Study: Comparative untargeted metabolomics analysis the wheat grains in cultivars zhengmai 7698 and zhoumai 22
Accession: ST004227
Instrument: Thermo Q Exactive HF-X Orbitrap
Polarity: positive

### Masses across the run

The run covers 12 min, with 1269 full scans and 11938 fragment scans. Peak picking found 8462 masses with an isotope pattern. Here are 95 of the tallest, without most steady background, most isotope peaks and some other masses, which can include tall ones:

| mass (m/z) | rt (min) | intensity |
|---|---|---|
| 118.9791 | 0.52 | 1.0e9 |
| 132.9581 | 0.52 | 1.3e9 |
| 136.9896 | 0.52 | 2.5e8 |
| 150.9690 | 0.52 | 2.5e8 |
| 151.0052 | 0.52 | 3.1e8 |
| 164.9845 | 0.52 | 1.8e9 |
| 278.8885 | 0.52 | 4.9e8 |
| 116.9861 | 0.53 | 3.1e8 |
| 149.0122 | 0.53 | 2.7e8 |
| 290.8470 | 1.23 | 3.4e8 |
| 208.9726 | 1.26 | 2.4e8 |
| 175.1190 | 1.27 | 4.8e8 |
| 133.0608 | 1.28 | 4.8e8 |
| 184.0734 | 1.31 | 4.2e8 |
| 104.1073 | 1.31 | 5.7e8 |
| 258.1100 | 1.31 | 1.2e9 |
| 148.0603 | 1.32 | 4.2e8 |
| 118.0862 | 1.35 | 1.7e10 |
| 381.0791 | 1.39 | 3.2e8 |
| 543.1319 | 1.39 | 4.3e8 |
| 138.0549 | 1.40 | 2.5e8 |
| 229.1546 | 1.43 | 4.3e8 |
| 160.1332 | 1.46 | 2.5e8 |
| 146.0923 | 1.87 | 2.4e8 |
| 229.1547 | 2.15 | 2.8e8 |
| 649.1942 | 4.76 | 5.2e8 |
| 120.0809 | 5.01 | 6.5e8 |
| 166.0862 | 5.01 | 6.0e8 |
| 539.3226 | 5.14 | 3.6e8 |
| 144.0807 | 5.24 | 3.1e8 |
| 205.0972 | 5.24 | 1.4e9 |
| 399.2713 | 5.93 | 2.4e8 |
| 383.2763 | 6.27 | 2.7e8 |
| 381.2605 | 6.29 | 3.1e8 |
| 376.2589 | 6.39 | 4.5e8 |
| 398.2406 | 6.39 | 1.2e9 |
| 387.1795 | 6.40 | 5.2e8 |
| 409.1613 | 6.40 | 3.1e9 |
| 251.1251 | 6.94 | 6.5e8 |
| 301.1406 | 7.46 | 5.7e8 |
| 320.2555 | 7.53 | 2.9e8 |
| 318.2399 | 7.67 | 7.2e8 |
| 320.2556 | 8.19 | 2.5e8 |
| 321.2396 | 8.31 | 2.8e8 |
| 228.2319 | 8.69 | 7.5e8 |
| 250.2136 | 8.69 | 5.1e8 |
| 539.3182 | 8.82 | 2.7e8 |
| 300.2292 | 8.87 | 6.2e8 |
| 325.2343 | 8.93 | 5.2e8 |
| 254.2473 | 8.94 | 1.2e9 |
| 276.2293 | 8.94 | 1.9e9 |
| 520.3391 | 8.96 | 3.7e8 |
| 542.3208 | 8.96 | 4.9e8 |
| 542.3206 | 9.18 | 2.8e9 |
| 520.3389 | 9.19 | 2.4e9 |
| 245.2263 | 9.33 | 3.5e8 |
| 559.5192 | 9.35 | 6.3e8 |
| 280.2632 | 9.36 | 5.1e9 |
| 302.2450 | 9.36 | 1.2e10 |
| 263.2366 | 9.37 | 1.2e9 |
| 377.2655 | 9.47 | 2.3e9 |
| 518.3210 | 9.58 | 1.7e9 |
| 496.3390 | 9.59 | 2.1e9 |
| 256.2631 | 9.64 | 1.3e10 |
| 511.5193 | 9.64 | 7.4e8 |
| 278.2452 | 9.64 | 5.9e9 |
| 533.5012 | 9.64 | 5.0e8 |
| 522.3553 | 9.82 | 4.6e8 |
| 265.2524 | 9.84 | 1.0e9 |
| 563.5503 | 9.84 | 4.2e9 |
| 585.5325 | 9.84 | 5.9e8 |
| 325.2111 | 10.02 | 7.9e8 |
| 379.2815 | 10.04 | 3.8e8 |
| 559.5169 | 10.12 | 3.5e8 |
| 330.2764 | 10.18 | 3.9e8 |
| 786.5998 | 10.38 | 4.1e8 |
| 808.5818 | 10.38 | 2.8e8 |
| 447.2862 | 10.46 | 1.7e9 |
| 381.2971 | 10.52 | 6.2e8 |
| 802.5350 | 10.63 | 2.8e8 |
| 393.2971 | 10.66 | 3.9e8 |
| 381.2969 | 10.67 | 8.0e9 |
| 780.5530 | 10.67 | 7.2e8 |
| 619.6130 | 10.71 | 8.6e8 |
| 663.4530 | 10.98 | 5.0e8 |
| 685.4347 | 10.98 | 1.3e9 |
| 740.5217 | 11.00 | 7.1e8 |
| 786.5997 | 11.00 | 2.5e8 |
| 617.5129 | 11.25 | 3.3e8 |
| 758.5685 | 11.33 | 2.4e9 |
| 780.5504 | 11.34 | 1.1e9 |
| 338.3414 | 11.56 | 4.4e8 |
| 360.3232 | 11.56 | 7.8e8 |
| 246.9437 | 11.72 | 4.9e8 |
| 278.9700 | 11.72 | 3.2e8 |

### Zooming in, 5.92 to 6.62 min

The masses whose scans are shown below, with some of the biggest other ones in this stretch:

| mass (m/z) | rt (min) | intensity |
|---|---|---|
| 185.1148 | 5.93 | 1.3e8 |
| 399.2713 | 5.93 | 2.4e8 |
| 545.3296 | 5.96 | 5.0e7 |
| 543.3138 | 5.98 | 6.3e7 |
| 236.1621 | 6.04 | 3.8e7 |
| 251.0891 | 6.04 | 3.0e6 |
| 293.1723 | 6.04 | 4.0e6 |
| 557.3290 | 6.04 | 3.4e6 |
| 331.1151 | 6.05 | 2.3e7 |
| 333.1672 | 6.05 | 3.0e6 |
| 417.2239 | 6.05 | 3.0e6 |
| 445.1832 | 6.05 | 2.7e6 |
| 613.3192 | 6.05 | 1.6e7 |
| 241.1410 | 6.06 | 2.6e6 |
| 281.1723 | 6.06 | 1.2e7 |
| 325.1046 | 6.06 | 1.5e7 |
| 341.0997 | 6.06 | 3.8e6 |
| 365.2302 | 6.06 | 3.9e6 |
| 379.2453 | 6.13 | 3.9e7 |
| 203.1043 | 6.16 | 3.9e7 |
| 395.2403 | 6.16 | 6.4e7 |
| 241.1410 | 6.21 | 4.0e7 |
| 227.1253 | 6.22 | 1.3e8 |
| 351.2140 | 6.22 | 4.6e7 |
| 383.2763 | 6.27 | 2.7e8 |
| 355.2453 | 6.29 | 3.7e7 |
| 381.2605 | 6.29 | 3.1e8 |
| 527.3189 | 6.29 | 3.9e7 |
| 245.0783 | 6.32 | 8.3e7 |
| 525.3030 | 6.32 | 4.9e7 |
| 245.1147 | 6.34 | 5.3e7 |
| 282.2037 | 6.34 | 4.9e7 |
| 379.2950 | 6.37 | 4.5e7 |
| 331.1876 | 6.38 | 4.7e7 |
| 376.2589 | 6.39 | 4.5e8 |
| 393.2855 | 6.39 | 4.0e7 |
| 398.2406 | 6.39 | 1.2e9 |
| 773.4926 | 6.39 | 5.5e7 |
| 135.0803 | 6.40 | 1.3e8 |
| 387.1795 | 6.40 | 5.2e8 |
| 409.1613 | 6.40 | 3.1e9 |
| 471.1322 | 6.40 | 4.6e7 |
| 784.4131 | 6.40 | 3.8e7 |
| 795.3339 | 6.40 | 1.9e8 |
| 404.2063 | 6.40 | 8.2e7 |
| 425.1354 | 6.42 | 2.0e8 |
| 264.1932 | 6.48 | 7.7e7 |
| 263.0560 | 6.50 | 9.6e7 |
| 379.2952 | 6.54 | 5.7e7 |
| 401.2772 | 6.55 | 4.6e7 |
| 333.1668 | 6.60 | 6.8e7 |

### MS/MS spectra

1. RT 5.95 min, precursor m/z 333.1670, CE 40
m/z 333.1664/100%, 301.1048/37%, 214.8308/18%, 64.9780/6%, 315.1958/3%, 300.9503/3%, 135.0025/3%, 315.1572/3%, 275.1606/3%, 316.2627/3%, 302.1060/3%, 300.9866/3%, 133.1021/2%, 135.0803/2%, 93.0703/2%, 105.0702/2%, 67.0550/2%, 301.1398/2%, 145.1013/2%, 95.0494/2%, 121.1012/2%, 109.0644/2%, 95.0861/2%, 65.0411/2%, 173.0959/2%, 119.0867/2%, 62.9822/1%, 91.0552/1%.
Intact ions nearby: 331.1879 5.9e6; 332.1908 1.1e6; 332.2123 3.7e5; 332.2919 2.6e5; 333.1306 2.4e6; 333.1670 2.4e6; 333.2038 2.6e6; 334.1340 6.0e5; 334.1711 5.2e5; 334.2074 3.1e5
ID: Ion formula C17H26NaO5+; adduct and structure open. This ion alone may not settle the call. The spectrum may be mixed.

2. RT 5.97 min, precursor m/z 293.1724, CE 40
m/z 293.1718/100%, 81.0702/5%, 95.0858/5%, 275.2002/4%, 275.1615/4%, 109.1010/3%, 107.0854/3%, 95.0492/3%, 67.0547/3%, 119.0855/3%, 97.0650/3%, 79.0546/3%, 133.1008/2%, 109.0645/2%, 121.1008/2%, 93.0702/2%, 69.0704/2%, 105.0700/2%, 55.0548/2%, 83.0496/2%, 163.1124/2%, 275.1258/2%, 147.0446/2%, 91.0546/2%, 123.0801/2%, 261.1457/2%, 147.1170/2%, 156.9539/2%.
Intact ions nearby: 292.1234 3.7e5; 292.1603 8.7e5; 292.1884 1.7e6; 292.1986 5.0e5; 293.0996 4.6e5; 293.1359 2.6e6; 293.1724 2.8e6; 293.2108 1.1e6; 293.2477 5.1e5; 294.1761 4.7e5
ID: Ion C15H26NaO4+, likely [M+Na]+ of C15H26O4; structure open. (p = 0.72) The spectrum may be mixed.
Fragment ions: 55.0548 C4H7+; 67.0547 C5H7+; 69.0704 C5H9+; 79.0546 C6H7+; 81.0702 C6H9+; 83.0496 C5H7O+; 91.0546 C7H7+; 93.0702 C7H9+; 95.0492 C6H7O+; 95.0858 C7H11+; 97.0650 C6H9O+; 105.0700 C8H9+; 107.0854 C8H11+; 109.0645 C7H9O+; 109.1010 C8H13+; 119.0855 C9H11+; 121.1008 C9H13+; 123.0801 C8H11O+; 133.1008 C10H13+; 147.1170 C11H15+; 163.1124 C11H15O+; 261.1457 C14H22NaO3+ loss of CH4O; 275.1615 C15H24NaO3+ loss of H2O; 293.1718 C15H26NaO4+ (precursor)

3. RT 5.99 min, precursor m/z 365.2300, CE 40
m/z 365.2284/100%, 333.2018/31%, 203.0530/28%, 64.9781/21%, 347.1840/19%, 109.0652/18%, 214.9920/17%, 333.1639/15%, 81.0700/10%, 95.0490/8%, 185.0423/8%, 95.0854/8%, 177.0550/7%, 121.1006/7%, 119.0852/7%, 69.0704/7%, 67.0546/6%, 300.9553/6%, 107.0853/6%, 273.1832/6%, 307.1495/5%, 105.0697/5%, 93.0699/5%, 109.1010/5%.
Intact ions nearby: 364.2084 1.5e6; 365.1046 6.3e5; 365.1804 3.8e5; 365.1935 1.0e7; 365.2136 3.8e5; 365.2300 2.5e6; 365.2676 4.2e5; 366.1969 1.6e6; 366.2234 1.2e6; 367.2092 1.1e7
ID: By mass alone: 121.1006 C9H13+, 119.0852 C9H11+, 109.1010 C8H13+, 109.0652 C7H9O+, 107.0853 C8H11+, 105.0697 C8H9+, 95.0854 C7H11+, 93.0699 C7H9+, 81.0700 C6H9+, 69.0704 C5H9+, 67.0546 C5H7+. No formula scored well. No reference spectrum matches. The spectrum may be mixed.

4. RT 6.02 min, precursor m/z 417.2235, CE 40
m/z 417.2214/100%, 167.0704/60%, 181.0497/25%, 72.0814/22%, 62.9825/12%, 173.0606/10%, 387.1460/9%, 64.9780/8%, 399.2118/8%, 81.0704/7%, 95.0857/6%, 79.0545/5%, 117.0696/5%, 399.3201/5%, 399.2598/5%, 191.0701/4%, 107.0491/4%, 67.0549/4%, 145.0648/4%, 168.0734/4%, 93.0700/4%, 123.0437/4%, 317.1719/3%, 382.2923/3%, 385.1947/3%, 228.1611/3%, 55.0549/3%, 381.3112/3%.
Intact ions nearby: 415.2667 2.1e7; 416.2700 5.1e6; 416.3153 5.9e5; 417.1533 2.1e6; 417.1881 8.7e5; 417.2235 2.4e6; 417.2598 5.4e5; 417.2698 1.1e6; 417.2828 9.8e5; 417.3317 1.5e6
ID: By mass alone: 117.0696 C9H9+, 95.0857 C7H11+, 93.0700 C7H9+, 81.0704 C6H9+, 79.0545 C6H7+, 72.0814 C4H10N+, 67.0549 C5H7+. No formula scored well. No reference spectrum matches. The spectrum may be mixed.

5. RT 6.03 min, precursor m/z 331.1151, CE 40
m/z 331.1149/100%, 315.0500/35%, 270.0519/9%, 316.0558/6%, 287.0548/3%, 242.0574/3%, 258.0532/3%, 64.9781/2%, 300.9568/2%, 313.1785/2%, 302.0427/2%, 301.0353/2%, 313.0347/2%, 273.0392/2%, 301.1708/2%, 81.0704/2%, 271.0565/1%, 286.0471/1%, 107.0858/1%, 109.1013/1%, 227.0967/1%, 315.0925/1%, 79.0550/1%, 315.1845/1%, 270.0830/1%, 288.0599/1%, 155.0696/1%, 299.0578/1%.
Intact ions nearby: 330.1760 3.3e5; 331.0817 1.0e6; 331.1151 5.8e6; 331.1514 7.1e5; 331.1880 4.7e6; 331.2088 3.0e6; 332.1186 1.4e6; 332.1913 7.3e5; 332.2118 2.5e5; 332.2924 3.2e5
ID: Best ion formula, uncertain: C16H20NaO6+. The spectrum may be mixed.

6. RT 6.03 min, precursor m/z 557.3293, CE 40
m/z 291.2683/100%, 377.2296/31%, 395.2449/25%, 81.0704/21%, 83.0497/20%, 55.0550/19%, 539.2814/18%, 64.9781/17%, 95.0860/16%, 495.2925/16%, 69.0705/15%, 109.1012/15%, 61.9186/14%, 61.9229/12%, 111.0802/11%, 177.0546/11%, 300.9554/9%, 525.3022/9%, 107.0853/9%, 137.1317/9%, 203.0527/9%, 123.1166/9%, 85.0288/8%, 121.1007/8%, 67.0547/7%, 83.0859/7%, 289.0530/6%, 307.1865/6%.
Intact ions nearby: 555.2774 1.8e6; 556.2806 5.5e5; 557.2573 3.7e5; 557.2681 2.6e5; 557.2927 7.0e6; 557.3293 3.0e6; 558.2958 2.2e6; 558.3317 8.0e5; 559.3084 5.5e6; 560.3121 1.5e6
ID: By mass alone: 123.1166 C9H15+, 121.1007 C9H13+, 109.1012 C8H13+, 107.0853 C8H11+, 95.0860 C7H11+, 85.0288 C4H5O2+, 83.0859 C6H11+, 83.0497 C5H7O+, 81.0704 C6H9+, 69.0705 C5H9+, 67.0547 C5H7+, 55.0550 C4H7+. No formula scored well. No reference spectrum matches. The spectrum may be mixed.

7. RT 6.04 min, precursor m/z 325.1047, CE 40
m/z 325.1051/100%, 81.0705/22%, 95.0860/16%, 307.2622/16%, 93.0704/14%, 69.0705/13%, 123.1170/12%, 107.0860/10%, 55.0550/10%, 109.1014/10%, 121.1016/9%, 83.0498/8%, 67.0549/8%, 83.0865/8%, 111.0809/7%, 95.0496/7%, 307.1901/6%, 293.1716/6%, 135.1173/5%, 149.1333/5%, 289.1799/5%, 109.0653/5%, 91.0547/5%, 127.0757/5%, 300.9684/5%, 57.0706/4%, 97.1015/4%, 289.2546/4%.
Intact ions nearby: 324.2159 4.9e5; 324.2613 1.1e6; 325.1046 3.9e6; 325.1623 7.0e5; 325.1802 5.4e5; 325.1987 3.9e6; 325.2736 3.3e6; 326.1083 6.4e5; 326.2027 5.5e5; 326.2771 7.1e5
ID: Ion C17H18NaO5+, likely [M+Na]+ of C17H18O5; structure open. (p = 0.80) The spectrum may be mixed.
Fragment ions: 55.0550 C4H7+; 57.0706 C4H9+; 67.0549 C5H7+; 69.0705 C5H9+; 81.0705 C6H9+; 83.0498 C5H7O+; 83.0865 C6H11+; 91.0547 C7H7+; 93.0704 C7H9+; 95.0496 C6H7O+; 95.0860 C7H11+; 97.1015 C7H13+; 107.0860 C8H11+; 109.0653 C7H9O+; 109.1014 C8H13+; 111.0809 C7H11O+; 121.1016 C9H13+; 123.1170 C9H15+; 127.0757 C7H11O2+; 135.1173 C10H15+; 325.1051 C17H18NaO5+ (precursor)

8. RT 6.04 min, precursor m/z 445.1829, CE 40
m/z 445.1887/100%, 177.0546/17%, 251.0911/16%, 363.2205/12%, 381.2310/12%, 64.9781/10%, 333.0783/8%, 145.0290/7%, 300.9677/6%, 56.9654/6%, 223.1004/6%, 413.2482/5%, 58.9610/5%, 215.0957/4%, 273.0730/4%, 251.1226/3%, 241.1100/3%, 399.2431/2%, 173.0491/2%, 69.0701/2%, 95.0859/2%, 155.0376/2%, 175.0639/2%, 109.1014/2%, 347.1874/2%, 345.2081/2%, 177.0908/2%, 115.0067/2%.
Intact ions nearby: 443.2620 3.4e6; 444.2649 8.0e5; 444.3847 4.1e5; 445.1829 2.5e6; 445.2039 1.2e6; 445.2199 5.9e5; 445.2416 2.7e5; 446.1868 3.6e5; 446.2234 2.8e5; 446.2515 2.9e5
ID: By mass alone: 109.1014 C8H13+, 95.0859 C7H11+, 69.0701 C5H9+. No formula scored well. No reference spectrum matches.

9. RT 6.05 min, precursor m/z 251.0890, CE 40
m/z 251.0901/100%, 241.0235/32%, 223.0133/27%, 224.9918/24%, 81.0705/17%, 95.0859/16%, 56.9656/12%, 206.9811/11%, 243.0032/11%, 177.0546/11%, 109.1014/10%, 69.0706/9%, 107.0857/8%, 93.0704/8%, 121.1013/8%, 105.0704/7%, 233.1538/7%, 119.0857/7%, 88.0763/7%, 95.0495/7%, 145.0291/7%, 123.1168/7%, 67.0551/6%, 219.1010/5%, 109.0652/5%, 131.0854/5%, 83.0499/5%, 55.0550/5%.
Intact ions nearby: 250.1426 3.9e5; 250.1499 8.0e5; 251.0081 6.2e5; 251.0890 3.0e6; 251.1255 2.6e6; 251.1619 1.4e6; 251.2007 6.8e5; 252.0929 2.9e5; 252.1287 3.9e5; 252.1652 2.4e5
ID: Best ion formula, uncertain: C11H16NaO5+. This ion alone may not settle the call. The spectrum may be mixed.

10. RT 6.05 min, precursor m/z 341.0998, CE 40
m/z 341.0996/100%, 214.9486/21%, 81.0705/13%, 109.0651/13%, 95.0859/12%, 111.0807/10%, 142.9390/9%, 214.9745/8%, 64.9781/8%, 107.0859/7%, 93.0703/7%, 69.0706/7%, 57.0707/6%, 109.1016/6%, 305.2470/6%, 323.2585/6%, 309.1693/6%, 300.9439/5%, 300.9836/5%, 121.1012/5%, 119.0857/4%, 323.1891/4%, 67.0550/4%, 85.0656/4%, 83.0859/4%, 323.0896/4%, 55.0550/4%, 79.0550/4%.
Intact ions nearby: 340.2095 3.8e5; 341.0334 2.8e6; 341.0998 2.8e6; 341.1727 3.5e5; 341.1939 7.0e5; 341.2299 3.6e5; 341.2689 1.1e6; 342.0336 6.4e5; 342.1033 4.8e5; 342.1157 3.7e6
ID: Ion C17H18NaO6+, likely [M+Na]+ of C17H18O6; structure open. (p = 0.74) The spectrum may be mixed.
Fragment ions: 55.0550 C4H7+; 57.0707 C4H9+; 67.0550 C5H7+; 69.0706 C5H9+; 79.0550 C6H7+; 81.0705 C6H9+; 83.0859 C6H11+; 85.0656 C5H9O+; 93.0703 C7H9+; 95.0859 C7H11+; 107.0859 C8H11+; 109.0651 C7H9O+; 109.1016 C8H13+; 111.0807 C7H11O+; 119.0857 C9H11+; 121.1012 C9H13+; 323.0896 C17H16NaO5+ loss of H2O; 341.0996 C17H18NaO6+ (precursor)

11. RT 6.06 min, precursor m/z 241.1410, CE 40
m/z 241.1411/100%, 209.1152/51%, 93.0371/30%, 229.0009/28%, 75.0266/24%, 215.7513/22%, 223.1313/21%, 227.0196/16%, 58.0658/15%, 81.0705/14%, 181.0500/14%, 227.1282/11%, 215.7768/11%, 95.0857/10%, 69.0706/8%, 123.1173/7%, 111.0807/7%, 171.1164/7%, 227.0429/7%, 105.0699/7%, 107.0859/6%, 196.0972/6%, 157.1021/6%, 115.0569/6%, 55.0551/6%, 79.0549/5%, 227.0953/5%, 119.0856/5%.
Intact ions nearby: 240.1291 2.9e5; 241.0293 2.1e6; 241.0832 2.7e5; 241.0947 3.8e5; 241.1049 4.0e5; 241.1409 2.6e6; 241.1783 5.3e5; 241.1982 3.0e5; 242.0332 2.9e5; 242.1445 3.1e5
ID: Ion C11H22NaO4+, likely [M+Na]+ of C11H22O4; structure open. The spectrum may be mixed.

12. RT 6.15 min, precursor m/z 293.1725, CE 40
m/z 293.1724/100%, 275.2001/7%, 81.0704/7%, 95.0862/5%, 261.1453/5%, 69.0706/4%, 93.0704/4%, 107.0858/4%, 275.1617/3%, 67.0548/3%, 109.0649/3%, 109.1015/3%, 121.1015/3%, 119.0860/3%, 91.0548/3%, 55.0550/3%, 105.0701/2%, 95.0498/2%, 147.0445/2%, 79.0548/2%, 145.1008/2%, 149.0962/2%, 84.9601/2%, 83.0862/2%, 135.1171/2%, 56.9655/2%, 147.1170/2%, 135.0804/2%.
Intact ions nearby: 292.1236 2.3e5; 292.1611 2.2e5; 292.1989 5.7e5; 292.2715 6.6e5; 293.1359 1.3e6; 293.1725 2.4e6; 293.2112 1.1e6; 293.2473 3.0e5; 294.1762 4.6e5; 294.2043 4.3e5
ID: Ion C15H26NaO4+, likely [M+Na]+ of C15H26O4; structure open. (p = 0.72) The spectrum may be mixed.
Fragment ions: 55.0550 C4H7+; 67.0548 C5H7+; 69.0706 C5H9+; 79.0548 C6H7+; 81.0704 C6H9+; 83.0862 C6H11+; 91.0548 C7H7+; 93.0704 C7H9+; 95.0498 C6H7O+; 95.0862 C7H11+; 105.0701 C8H9+; 107.0858 C8H11+; 109.0649 C7H9O+; 109.1015 C8H13+; 119.0860 C9H11+; 121.1015 C9H13+; 135.0804 C9H11O+; 135.1171 C10H15+; 145.1008 C11H13+; 147.1170 C11H15+; 149.0962 C10H13O+; 275.1617 C15H24NaO3+ loss of H2O; 293.1724 C15H26NaO4+ (precursor)

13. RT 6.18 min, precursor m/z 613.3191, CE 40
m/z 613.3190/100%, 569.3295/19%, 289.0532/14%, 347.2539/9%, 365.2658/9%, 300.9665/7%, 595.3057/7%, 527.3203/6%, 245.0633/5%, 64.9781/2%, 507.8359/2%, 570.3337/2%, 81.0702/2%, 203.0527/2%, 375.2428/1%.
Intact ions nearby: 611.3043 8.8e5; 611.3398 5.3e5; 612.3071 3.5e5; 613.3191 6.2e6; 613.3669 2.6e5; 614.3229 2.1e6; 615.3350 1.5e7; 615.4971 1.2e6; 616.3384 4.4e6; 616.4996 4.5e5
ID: Ion C29H50NaO12+, likely [M+Na]+ of C29H50O12; structure open. (p = 0.79).
Fragment ions: 81.0702 C6H9+; 203.0527 C6H12NaO6+; 245.0633 C8H14NaO7+; 289.0532 C9H14NaO9+; 365.2658 C20H38NaO4+; 527.3203 C26H48NaO9+ loss of C3H2O3; 569.3295 C28H50NaO10+ loss of CO2; 613.3190 C29H50NaO12+ (precursor)

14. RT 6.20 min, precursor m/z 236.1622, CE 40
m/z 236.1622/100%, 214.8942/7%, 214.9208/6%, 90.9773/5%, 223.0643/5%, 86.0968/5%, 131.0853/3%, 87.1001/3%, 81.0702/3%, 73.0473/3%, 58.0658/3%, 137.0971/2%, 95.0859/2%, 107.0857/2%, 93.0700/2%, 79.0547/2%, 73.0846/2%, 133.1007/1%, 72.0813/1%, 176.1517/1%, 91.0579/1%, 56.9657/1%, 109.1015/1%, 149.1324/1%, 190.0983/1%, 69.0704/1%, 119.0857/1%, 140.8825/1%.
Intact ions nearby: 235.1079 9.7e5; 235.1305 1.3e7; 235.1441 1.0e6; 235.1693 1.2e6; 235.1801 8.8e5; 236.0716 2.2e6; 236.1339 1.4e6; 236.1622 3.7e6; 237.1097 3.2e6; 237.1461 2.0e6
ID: By mass alone: 133.1007 C10H13+, 109.1015 C8H13+, 95.0859 C7H11+, 86.0968 C5H12N+, 81.0702 C6H9+, 72.0813 C4H10N+, 69.0704 C5H9+, 58.0658 C3H8N+. Often a marker: 86.0968 (leucine or isoleucine immonium); isomers are possible. No formula scored well. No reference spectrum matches. The spectrum may be mixed.

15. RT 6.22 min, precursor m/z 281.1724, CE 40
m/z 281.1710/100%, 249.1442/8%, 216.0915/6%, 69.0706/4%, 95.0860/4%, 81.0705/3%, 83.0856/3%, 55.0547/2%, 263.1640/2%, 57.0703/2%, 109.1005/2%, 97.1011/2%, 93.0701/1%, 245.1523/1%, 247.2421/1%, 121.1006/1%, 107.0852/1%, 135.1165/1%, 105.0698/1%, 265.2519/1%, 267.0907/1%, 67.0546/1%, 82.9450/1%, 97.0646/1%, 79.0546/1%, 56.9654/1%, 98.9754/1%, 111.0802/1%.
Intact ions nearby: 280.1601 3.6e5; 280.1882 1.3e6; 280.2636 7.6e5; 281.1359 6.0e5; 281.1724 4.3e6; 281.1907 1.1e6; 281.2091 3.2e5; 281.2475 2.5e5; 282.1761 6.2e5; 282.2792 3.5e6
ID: Neutral losses: 2 H2O to 245.1523. By mass alone: 135.1165 C10H15+, 97.1011 C7H13+, 95.0860 C7H11+, 83.0856 C6H11+, 81.0705 C6H9+, 79.0546 C6H7+, 69.0706 C5H9+, 67.0546 C5H7+, 57.0703 C4H9+, 55.0547 C4H7+. No formula scored well. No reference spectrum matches.

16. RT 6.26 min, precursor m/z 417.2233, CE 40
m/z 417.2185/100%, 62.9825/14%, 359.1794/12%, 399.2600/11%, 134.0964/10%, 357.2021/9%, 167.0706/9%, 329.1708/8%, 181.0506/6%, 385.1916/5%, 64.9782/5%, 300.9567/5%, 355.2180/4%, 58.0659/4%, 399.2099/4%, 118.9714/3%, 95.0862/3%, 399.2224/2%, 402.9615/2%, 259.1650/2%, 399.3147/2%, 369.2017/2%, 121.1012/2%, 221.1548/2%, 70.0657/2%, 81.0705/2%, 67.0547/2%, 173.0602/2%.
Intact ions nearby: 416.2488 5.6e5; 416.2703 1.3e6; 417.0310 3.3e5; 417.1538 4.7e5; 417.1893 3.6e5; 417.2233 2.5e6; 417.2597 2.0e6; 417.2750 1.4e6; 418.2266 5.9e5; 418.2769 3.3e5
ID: Neutral losses: C2H4O2 to 357.2021. By mass alone: 134.0964 C9H12N+, 121.1012 C9H13+, 95.0862 C7H11+, 81.0705 C6H9+, 70.0657 C4H8N+, 67.0547 C5H7+, 58.0659 C3H8N+. No formula scored well. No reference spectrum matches. The spectrum may be mixed.

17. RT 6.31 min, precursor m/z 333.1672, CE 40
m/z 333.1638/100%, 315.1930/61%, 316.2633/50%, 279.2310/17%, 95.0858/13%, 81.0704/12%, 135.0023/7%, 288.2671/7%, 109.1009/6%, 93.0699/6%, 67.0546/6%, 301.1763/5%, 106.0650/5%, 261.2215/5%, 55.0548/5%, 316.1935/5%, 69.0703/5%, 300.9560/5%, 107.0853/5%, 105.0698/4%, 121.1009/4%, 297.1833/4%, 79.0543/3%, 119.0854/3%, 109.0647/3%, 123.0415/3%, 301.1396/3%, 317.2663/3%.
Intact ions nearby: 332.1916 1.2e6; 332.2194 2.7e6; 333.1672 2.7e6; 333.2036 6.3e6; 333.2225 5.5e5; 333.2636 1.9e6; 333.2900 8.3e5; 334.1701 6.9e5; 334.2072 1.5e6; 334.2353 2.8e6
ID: Ion C17H26NaO5+, likely [M+Na]+ of C17H26O5; structure open. The spectrum may be mixed.

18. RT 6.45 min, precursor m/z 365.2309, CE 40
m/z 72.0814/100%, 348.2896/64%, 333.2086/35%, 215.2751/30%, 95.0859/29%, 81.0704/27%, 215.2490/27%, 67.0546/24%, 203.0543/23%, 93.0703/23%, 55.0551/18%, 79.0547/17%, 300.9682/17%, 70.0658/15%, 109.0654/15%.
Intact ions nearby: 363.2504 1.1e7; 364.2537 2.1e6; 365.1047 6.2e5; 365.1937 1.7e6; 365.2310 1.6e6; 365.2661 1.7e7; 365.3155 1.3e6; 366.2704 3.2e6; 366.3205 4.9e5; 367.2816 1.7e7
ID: By mass alone: 109.0654 C7H9O+, 95.0859 C7H11+, 93.0703 C7H9+, 81.0704 C6H9+, 79.0547 C6H7+, 72.0814 C4H10N+, 70.0658 C4H8N+, 67.0546 C5H7+, 55.0551 C4H7+. Often a marker: 70.0658 (proline immonium); isomers are possible. No formula scored well. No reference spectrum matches. The spectrum may be mixed.

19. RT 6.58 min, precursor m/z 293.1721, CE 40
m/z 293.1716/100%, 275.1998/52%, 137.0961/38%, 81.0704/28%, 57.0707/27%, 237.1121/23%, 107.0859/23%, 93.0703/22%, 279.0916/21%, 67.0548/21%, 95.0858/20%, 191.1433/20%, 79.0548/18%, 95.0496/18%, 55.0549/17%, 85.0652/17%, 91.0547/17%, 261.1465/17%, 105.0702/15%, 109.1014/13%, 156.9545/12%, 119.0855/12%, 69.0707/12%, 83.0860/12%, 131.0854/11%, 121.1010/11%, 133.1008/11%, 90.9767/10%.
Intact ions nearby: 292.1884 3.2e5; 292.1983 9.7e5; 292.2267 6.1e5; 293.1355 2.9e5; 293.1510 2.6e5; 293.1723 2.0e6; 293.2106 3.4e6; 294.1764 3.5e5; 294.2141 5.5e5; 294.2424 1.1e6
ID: Best ion formula, uncertain: C15H26NaO4+. This ion alone may not settle the call. (p = 0.76) The spectrum may be mixed.
Fragment ions: 55.0549 C4H7+; 57.0707 C4H9+; 67.0548 C5H7+; 69.0707 C5H9+; 79.0548 C6H7+; 81.0704 C6H9+; 83.0860 C6H11+; 85.0652 C5H9O+; 91.0547 C7H7+; 93.0703 C7H9+; 95.0496 C6H7O+; 95.0858 C7H11+; 105.0702 C8H9+; 107.0859 C8H11+; 109.1014 C8H13+; 119.0855 C9H11+; 121.1010 C9H13+; 131.0854 C10H11+; 133.1008 C10H13+; 137.0961 C9H13O+; 191.1433 C13H19O+; 261.1465 C14H22NaO3+ loss of CH4O; 293.1716 C15H26NaO4+ (precursor)

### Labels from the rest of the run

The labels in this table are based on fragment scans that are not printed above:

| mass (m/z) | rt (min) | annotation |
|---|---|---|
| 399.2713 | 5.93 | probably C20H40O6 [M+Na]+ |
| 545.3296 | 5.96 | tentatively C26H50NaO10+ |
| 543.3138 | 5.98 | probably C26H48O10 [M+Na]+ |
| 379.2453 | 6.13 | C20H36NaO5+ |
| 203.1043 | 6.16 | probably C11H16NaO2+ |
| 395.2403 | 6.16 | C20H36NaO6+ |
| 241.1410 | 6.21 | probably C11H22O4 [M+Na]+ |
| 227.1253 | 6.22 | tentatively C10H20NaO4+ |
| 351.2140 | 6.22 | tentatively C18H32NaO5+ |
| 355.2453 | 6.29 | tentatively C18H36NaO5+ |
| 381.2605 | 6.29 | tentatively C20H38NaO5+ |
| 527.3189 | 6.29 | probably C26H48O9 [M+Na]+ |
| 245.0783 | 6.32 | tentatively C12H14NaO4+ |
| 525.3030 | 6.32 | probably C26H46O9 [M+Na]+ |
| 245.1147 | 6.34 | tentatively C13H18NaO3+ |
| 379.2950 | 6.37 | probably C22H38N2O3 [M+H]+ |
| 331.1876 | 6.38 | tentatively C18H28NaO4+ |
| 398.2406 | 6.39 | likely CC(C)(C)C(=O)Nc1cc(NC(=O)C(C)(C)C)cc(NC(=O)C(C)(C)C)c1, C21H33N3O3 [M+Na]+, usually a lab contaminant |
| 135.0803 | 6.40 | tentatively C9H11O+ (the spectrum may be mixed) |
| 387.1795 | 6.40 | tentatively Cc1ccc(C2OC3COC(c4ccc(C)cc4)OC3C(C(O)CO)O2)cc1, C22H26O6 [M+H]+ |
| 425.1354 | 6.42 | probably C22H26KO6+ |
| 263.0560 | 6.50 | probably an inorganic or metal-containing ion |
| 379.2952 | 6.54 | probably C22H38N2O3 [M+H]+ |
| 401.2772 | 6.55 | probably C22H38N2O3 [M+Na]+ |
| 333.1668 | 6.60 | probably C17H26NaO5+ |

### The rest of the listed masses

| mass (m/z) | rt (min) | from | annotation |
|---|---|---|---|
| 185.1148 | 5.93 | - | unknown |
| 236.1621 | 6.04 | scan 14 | unknown |
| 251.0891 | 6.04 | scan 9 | tentatively C11H16NaO5+ (the spectrum may be mixed) |
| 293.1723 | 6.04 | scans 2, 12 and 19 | probably C15H26O4 [M+Na]+ (the spectrum may be mixed) |
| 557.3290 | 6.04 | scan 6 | unknown |
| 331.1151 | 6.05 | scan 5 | tentatively C16H20NaO6+ (the spectrum may be mixed) |
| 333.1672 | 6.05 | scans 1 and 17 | probably C17H26O5 [M+Na]+ (the spectrum may be mixed) |
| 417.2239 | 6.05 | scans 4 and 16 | unknown |
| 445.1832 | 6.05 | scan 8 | unknown |
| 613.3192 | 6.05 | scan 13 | probably C29H50O12 [M+Na]+ |
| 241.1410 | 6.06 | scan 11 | probably C11H22O4 [M+Na]+ (the spectrum may be mixed) |
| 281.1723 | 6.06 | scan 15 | unknown |
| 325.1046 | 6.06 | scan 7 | probably C17H18O5 [M+Na]+ (the spectrum may be mixed) |
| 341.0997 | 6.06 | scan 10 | probably C17H18O6 [M+Na]+ (the spectrum may be mixed) |
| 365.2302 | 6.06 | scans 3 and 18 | unknown |
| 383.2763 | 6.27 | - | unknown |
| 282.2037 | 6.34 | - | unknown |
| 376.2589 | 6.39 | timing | probably [M+H]+ of the molecule that gives 398.2406 (C21H33N3O3), usually a lab contaminant |
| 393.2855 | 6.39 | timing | probably [M+NH4]+ of the molecule that gives 398.2406 (C21H33N3O3), usually a lab contaminant |
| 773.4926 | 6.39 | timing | probably [2M+Na]+ of the molecule that gives 398.2406 (C21H33N3O3), usually a lab contaminant |
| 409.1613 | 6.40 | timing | probably [M+Na]+ of the molecule that gives 387.1795 (C22H26O6) |
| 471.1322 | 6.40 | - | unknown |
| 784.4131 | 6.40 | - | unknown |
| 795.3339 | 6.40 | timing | probably [2M+Na]+ of the molecule that gives 387.1795 (C22H26O6) |
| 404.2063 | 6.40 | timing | probably [M+NH4]+ of the molecule that gives 387.1795 (C22H26O6) |
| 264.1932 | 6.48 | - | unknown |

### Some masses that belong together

- At 6.39 min, 4 masses probably come from one molecule, likely CC(C)(C)C(=O)Nc1cc(NC(=O)C(C)(C)C)cc(NC(=O)C(C)(C)C)c1 (C21H33N3O3), usually a lab contaminant: 398.2406 [M+Na]+, 376.2589 [M+H]+, 393.2855 [M+NH4]+ and 773.4926 [2M+Na]+.
- At 6.40 min, 4 masses probably come from one molecule, tentatively Cc1ccc(C2OC3COC(c4ccc(C)cc4)OC3C(C(O)CO)O2)cc1 (C22H26O6): 387.1795 [M+H]+, 409.1613 [M+Na]+, 404.2063 [M+NH4]+ and 795.3339 [2M+Na]+.